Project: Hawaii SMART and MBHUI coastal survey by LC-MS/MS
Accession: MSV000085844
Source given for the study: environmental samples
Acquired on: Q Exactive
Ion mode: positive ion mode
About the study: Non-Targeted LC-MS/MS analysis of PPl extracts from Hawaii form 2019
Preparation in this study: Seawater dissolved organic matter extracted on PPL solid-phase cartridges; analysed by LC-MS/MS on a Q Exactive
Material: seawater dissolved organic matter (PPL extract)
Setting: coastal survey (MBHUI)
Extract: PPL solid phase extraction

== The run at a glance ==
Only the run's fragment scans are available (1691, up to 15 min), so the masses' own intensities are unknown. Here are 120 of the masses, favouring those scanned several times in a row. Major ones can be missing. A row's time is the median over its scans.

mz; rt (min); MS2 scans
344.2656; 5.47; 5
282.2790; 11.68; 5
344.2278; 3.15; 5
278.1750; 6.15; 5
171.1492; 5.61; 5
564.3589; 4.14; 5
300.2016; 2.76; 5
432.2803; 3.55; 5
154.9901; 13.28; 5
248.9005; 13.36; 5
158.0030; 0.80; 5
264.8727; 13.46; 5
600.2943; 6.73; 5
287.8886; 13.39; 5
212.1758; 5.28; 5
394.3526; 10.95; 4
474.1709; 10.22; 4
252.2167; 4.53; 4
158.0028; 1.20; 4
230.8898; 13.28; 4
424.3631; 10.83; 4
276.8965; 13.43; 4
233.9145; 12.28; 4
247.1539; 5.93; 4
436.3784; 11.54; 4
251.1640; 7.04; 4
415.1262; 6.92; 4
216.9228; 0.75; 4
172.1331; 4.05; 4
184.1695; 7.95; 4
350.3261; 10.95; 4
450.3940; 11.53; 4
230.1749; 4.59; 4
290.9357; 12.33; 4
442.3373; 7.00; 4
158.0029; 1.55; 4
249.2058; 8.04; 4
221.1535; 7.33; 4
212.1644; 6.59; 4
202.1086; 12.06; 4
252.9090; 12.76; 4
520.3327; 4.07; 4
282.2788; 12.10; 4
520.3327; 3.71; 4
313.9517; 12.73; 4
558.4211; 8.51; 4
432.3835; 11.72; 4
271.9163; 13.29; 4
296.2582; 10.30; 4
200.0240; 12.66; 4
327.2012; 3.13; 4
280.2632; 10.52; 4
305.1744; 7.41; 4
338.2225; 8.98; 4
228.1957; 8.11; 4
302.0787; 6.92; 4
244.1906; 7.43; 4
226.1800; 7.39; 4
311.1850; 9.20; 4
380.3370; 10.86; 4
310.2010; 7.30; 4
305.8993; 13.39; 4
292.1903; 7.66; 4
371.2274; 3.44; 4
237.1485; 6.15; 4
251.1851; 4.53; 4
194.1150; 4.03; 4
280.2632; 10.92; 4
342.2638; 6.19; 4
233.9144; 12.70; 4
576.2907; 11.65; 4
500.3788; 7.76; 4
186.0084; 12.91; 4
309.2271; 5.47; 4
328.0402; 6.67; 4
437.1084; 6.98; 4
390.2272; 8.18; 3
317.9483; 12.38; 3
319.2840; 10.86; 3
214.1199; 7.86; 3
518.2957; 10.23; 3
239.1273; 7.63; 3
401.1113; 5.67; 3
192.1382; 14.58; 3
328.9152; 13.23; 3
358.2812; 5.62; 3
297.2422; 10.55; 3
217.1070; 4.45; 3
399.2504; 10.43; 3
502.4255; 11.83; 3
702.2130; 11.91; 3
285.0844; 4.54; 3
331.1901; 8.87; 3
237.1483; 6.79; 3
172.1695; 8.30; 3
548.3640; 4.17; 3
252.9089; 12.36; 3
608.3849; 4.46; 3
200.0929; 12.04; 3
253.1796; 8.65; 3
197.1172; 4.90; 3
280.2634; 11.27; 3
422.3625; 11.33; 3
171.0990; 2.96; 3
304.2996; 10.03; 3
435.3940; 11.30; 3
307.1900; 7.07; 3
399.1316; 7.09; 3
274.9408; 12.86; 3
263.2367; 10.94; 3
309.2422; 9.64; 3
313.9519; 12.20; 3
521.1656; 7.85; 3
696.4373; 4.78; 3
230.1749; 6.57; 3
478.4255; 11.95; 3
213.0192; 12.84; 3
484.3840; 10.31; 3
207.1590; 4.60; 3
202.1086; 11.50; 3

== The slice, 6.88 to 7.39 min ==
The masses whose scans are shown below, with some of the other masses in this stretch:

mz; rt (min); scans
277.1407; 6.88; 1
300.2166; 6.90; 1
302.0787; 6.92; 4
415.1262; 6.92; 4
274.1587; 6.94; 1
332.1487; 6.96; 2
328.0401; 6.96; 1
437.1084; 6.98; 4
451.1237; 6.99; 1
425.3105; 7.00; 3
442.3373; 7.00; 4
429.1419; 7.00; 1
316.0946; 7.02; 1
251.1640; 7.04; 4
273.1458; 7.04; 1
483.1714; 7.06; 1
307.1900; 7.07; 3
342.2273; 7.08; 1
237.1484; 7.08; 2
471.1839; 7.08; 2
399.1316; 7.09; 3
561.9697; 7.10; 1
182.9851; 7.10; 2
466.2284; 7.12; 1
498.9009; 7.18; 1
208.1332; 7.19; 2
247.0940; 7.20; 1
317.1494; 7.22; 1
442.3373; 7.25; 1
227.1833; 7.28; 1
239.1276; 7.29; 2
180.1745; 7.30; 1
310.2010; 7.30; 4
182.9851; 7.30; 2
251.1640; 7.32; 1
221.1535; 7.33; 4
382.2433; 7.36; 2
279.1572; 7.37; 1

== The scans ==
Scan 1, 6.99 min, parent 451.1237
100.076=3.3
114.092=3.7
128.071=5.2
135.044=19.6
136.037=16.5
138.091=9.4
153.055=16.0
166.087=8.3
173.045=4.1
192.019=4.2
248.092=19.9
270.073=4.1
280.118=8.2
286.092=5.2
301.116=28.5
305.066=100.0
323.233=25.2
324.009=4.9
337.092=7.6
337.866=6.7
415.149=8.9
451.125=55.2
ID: Losses from the precursor: C6H10O4 to 305.066. Fragments with one fitting formula: 153.055 C8H9O3+, 138.091 C8H12NO+.

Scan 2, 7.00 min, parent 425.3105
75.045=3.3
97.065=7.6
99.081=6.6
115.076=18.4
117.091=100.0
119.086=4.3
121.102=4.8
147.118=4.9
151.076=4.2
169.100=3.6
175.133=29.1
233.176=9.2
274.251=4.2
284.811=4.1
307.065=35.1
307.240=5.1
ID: Tentatively PPG (7), CC(O)COC(C)COC(C)COC(C)COC(C)COC(C)COC(C)CO (C21H44O8, [M+H]+). Class: Organooxygen compounds.
Ranked candidates for C21H44O8 [M+H]+:
0.65 PPG (7), CC(O)COC(C)COC(C)COC(C)COC(C)COC(C)COC(C)CO
0.35 none of these
Peak formulas, by exact mass:
233.176: C12H25O4+ (loss of C9H20O4)
175.133: C9H19O3+
151.076: C9H11O2+
147.118: C11H15+
121.102: C9H13+
119.086: C9H11+
117.091: C6H13O2+
115.076: C6H11O2+
99.081: C6H11O+
97.065: C6H9O+

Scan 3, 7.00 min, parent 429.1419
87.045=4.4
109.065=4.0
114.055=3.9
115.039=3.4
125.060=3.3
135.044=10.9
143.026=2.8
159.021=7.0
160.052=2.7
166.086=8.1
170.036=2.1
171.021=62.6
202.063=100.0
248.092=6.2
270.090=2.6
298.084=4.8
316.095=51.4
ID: Ranked ion formulas (unconfirmed): C19H26ClN2O7+, score 0.10.

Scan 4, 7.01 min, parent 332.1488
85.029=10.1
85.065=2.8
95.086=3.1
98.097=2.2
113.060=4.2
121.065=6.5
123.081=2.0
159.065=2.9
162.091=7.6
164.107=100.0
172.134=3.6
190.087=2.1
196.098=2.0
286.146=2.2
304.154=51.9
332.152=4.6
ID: Composition C18H22NO5+; not identified further.
Peak formulas, by exact mass:
332.152: C18H22NO5+ (precursor)
304.154: C17H22NO4+ (loss of CO)
164.107: C10H14NO+ (loss of C8H8O4)
162.091: C10H12NO+ (loss of C8H10O4)
121.065: C8H9O+
113.060: C6H9O2+
85.029: C4H5O2+

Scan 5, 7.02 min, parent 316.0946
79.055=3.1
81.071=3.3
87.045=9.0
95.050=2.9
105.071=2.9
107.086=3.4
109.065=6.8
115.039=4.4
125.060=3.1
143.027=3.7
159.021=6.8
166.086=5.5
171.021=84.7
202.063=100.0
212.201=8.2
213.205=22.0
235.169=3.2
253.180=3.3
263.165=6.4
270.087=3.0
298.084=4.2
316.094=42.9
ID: Tentative composition C14H19ClNO5+.
Peak formulas, by exact mass:
316.094: C14H19ClNO5+ (precursor)
298.084: C14H17ClNO4+ (loss of H2O)
202.063: C9H13ClNO2+ (loss of C5H6O3)
171.021: C8H8ClO2+ (loss of C6H11NO3)
166.086: C9H12NO2+ (loss of C5H7ClO3)
159.021: C7H8ClO2+ (loss of C7H11NO3)
115.039: C5H7O3+
109.065: C7H9O+
87.045: C4H7O2+

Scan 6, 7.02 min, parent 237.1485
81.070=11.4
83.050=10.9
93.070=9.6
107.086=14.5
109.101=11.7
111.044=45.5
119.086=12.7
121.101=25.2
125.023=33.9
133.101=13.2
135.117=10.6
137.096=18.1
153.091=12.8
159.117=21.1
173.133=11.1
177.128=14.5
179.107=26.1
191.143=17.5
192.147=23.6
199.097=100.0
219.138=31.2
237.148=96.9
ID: Composition C14H21O3+; not identified further.
Peak formulas, by exact mass:
237.148: C14H21O3+ (precursor)
219.138: C14H19O2+ (loss of H2O)
191.143: C13H19O+ (loss of CH2O2)
179.107: C11H15O2+ (loss of C3H6O)
177.128: C12H17O+ (loss of C2H4O2)
173.133: C13H17+ (loss of CH2O2 + H2O)
159.117: C12H15+ (loss of C2H6O3)
153.091: C9H13O2+ (loss of C5H8O)
137.096: C9H13O+ (loss of C5H8O2)
135.117: C10H15+ (loss of C4H6O3)
133.101: C10H13+ (loss of C4H8O3)
125.023: C6H5O3+ (loss of C8H16)
121.101: C9H13+ (loss of C5H8O3)
119.086: C9H11+ (loss of C5H10O3)
111.044: C6H7O2+ (loss of C8H14O)
109.101: C8H13+ (loss of C6H8O3)
107.086: C8H11+ (loss of C6H10O3)
93.070: C7H9+ (loss of C7H12O3)
83.050: C5H7O+ (loss of C9H14O2)
81.070: C6H9+ (loss of C8H12O3)

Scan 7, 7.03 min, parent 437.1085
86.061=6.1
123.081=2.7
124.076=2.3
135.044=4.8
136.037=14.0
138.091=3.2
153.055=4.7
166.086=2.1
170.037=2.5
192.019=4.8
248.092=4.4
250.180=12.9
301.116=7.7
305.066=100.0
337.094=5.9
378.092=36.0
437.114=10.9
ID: Losses from the precursor: C5H8O4 to 305.066. Fragments with one fitting formula: 86.061 C4H8NO+.

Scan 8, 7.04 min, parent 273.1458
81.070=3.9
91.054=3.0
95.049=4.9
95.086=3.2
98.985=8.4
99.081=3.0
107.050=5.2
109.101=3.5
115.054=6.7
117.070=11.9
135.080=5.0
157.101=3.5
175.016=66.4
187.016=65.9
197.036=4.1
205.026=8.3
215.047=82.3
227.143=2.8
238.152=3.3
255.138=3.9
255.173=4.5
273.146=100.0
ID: Composition C15H22NaO3+; not identified further. This ion alone may not settle the call. Much of the strong signal is not assigned to this ion.

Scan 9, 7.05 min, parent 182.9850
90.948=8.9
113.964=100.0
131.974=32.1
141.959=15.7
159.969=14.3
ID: Likely inorganic or metal-containing ion.

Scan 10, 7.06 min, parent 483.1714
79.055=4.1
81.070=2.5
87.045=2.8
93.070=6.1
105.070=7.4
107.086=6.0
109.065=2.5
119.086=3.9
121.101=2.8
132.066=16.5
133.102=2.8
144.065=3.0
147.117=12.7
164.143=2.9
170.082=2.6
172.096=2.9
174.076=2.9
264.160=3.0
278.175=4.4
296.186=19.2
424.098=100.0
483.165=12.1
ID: Fragments with one fitting formula: 132.066 C5H10NO3+, 107.086 C8H11+, 105.070 C8H9+, 93.070 C7H9+.

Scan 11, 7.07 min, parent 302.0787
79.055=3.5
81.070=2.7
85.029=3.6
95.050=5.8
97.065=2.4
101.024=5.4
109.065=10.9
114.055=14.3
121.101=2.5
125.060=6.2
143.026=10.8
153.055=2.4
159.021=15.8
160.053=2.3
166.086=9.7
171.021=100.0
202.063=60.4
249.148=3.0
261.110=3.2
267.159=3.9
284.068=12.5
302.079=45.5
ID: Tentative composition C13H17ClNO5+.
Peak formulas, by exact mass:
302.079: C13H17ClNO5+ (precursor)
202.063: C9H13ClNO2+ (loss of C4H4O3)
171.021: C8H8ClO2+ (loss of C5H9NO3)
166.086: C9H12NO2+ (loss of C4H5ClO3)
159.021: C7H8ClO2+ (loss of C6H9NO3)
143.026: C7H8ClO+ (loss of C6H9NO4)
125.060: C7H9O2+ (loss of C6H8ClNO3)
114.055: C5H8NO2+ (loss of C8H9ClO3)
109.065: C7H9O+ (loss of C6H8ClNO4)
101.024: C4H5O3+
95.050: C6H7O+

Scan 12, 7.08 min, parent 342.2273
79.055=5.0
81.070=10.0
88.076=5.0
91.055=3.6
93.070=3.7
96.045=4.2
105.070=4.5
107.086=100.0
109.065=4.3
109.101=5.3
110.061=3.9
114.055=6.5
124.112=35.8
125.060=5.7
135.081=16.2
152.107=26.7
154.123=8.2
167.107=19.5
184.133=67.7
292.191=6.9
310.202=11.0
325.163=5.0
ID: Ion C18H32NO5+, likely [M+H]+ of C18H31NO5; structure open.
Peak formulas, by exact mass:
310.202: C17H28NO4+ (loss of CH4O)
292.191: C17H26NO3+
184.133: C10H18NO2+ (loss of C8H14O3)
167.107: C10H15O2+ (loss of C8H17NO3)
154.123: C9H16NO+ (loss of C9H16O4)
152.107: C9H14NO+ (loss of C9H18O4)
135.081: C9H11O+
125.060: C7H9O2+
124.112: C8H14N+
114.055: C5H8NO2+
109.101: C8H13+
109.065: C7H9O+
107.086: C8H11+
105.070: C8H9+
96.045: C5H6NO+
88.076: C4H10NO+
81.070: C6H9+
79.055: C6H7+

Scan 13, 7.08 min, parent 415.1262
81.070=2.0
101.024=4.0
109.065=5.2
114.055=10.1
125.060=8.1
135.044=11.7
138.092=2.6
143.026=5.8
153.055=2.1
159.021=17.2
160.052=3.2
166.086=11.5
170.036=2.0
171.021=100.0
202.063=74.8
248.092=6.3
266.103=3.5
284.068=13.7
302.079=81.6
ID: Fragments with one fitting formula: 125.060 C7H9O2+, 114.055 C5H8NO2+, 109.065 C7H9O+.

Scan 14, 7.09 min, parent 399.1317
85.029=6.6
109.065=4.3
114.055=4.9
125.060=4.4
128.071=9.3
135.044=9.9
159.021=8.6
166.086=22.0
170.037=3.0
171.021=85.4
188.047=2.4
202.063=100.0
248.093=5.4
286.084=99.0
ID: Fragments with one fitting formula: 128.071 C6H10NO2+, 85.029 C4H5O2+. Ranked ion formulas (unconfirmed): C18H24ClN2O6+, score 0.10.

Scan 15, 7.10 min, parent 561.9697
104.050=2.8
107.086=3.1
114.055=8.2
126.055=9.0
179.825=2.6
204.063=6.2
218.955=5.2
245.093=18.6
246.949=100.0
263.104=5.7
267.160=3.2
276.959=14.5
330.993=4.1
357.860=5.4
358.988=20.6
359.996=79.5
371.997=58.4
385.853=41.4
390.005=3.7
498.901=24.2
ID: Fragments with one fitting formula: 126.055 C6H8NO2+, 114.055 C5H8NO2+.

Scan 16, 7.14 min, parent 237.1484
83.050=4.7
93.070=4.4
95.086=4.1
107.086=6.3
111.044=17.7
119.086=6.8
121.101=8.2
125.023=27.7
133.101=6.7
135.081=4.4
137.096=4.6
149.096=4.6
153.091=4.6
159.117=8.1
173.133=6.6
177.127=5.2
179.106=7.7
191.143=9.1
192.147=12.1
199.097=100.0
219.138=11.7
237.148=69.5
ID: Ion C14H21O3+, likely [M+H]+ of C14H20O3; structure open.

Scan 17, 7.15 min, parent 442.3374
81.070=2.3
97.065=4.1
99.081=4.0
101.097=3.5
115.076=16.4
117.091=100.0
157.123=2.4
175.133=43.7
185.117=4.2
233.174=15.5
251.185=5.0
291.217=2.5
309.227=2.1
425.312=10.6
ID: Appears at about the same time as scan 2, and the two masses fit one molecule, C21H44O8, as [M+H]+ there and [M+NH4]+ here. [M+NH4]+ of C21H44O8, probably PPG (7), CC(O)COC(C)COC(C)COC(C)COC(C)COC(C)COC(C)CO. Class: Organooxygen compounds.
Ranked candidates for C21H44O8 [M+NH4]+:
0.75 PPG (7), CC(O)COC(C)COC(C)COC(C)COC(C)COC(C)COC(C)CO
0.04 CC(O)COCC(C)OCC(C)OCC(C)OCC(C)OCC(C)OCC(C)O
0.21 none of these
Peak formulas, by exact mass:
425.312: C21H45O8+ (loss of NH3)
233.174: C12H25O4+
185.117: C10H17O3+
175.133: C9H19O3+
117.091: C6H13O2+
115.076: C6H11O2+
97.065: C6H9O+

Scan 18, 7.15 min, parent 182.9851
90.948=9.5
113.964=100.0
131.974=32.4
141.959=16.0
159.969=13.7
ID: Likely inorganic or metal-containing ion.

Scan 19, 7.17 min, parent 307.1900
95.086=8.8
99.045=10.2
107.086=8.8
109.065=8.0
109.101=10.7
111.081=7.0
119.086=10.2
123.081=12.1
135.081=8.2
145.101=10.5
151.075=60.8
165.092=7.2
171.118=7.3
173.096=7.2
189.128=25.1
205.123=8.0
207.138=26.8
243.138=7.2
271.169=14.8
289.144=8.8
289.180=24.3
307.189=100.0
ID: Losses from the precursor: H2O to 289.180, 2 H2O to 271.169. Fragments with one fitting formula: 171.118 C13H15+, 145.101 C11H13+, 135.081 C9H11O+, 123.081 C8H11O+, 119.086 C9H11+, 111.081 C7H11O+, 109.101 C8H13+, 109.065 C7H9O+, 107.086 C8H11+, 99.045 C5H7O2+, 95.086 C7H11+.

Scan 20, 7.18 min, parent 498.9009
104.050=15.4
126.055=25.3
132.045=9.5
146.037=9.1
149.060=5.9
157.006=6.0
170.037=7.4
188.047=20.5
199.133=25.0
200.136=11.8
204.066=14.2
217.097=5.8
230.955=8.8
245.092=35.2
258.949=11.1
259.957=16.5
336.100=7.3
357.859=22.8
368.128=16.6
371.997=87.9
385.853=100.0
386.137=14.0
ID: Fragments with one fitting formula: 126.055 C6H8NO2+, 104.050 C7H6N+.

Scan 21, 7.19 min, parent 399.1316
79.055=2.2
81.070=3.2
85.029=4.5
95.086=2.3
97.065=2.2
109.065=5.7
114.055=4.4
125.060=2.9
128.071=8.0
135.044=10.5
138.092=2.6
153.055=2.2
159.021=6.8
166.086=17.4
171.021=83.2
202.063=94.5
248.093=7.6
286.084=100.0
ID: Fragments with one fitting formula: 128.071 C6H10NO2+, 109.065 C7H9O+. Ranked ion formulas (unconfirmed): C18H24ClN2O6+, score 0.09.

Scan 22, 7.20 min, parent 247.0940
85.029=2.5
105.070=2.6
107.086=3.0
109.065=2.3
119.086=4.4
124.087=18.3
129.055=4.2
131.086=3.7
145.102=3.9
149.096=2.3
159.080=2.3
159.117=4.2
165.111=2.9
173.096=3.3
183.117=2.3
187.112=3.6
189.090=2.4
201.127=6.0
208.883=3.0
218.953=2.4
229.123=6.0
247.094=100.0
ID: Ion C12H16NaO4+, likely [M+Na]+ of C12H16O4; structure open.
Peak formulas, by exact mass:
247.094: C12H16NaO4+ (precursor)
159.080: C11H11O+
149.096: C10H13O+ (loss of C2H3NaO3)
145.102: C11H13+ (loss of CH3NaO4)
131.086: C10H11+ (loss of C2H5NaO4)
129.055: C6H9O3+ (loss of C6H7NaO)
119.086: C9H11+ (loss of C3H5NaO4)
109.065: C7H9O+ (loss of C5H7NaO3)
107.086: C8H11+ (loss of C4H5NaO4)
105.070: C8H9+ (loss of C4H7NaO4)
85.029: C4H5O2+ (loss of C8H11NaO2)

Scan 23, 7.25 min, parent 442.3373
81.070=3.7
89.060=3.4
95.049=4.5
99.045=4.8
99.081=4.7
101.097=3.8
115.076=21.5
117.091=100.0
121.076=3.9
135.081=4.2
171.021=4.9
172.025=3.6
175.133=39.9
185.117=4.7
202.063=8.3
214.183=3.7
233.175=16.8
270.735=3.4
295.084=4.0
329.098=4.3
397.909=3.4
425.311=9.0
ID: [M+NH4]+ of C21H44O8, probably PPG (7), CC(O)COC(C)COC(C)COC(C)COC(C)COC(C)COC(C)CO. Class: Organooxygen compounds.
Ranked candidates for C21H44O8 [M+NH4]+:
0.73 PPG (7), CC(O)COC(C)COC(C)COC(C)COC(C)COC(C)COC(C)CO
0.04 CC(O)COCC(C)OCC(C)OCC(C)OCC(C)OCC(C)OCC(C)O
0.23 none of these
Peak formulas, by exact mass:
425.311: C21H45O8+ (loss of NH3)
233.175: C12H25O4+
185.117: C10H17O3+
175.133: C9H19O3+
135.081: C9H11O+
117.091: C6H13O2+
115.076: C6H11O2+
99.081: C6H11O+
99.045: C5H7O2+
95.049: C6H7O+

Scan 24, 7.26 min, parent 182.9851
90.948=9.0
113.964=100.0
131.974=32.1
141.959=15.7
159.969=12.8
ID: Likely inorganic or metal-containing ion.

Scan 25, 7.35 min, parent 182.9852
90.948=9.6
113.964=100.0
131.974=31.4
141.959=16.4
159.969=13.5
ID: Likely inorganic or metal-containing ion.

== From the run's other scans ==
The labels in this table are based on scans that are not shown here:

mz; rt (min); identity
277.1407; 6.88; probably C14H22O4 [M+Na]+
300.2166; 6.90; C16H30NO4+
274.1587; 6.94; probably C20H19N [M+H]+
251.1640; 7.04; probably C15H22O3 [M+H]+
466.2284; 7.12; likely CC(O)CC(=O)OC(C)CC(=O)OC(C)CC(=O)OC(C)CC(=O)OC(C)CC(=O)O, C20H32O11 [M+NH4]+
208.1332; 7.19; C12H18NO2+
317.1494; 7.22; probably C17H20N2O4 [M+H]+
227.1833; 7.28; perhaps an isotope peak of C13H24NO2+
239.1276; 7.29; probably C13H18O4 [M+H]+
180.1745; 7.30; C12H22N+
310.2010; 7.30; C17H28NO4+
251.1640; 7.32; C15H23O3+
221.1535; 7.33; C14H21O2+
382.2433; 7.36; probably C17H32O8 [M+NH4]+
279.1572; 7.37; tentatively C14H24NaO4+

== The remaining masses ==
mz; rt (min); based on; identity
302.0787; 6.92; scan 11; tentatively C13H17ClNO5+
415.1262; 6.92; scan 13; unlabelled
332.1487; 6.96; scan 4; C18H22NO5+
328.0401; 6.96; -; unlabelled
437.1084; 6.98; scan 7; unlabelled
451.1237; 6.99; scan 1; unlabelled
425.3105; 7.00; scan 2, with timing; probably [M+H]+ of the molecule that gives 442.3373 (likely PPG (7)), usually a lab contaminant
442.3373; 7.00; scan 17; likely PPG (7), C21H44O8 [M+NH4]+, usually a lab contaminant
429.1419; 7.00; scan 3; unlabelled
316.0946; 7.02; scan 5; tentatively C14H19ClNO5+
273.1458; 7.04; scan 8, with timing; probably [M+Na]+ of the molecule that gives 251.1640 (C15H22O3)
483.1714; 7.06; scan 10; unlabelled
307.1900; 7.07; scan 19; unlabelled
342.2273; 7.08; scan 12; probably C18H31NO5 [M+H]+
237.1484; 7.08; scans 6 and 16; probably C14H20O3 [M+H]+
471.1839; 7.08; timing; probably [M+Na]+ of the molecule that gives 466.2284 (C20H32O11)
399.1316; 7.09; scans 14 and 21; unlabelled
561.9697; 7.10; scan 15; unlabelled
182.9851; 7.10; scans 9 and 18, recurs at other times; probably an inorganic or metal-containing ion (perhaps background, or a peak's tail)
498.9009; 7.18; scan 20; unlabelled
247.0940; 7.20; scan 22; probably C12H16O4 [M+Na]+
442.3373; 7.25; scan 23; likely PPG (7), C21H44O8 [M+NH4]+, usually a lab contaminant
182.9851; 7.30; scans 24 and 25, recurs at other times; probably an inorganic or metal-containing ion (perhaps background, or a peak's tail)

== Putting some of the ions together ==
- At 7.00 min, 2 masses probably come from one molecule, likely PPG (7) (C21H44O8), usually a lab contaminant: 442.3373 [M+NH4]+ and 425.3105 [M+H]+.
- At 7.04 min, 2 masses probably come from one molecule, C15H22O3: 251.1640 [M+H]+ and 273.1458 [M+Na]+.
- At 7.12 min, 2 masses probably come from one molecule, likely CC(O)CC(=O)OC(C)CC(=O)OC(C)CC(=O)OC(C)CC(=O)OC(C)CC(=O)O (C20H32O11): 466.2284 [M+NH4]+ and 471.1839 [M+Na]+.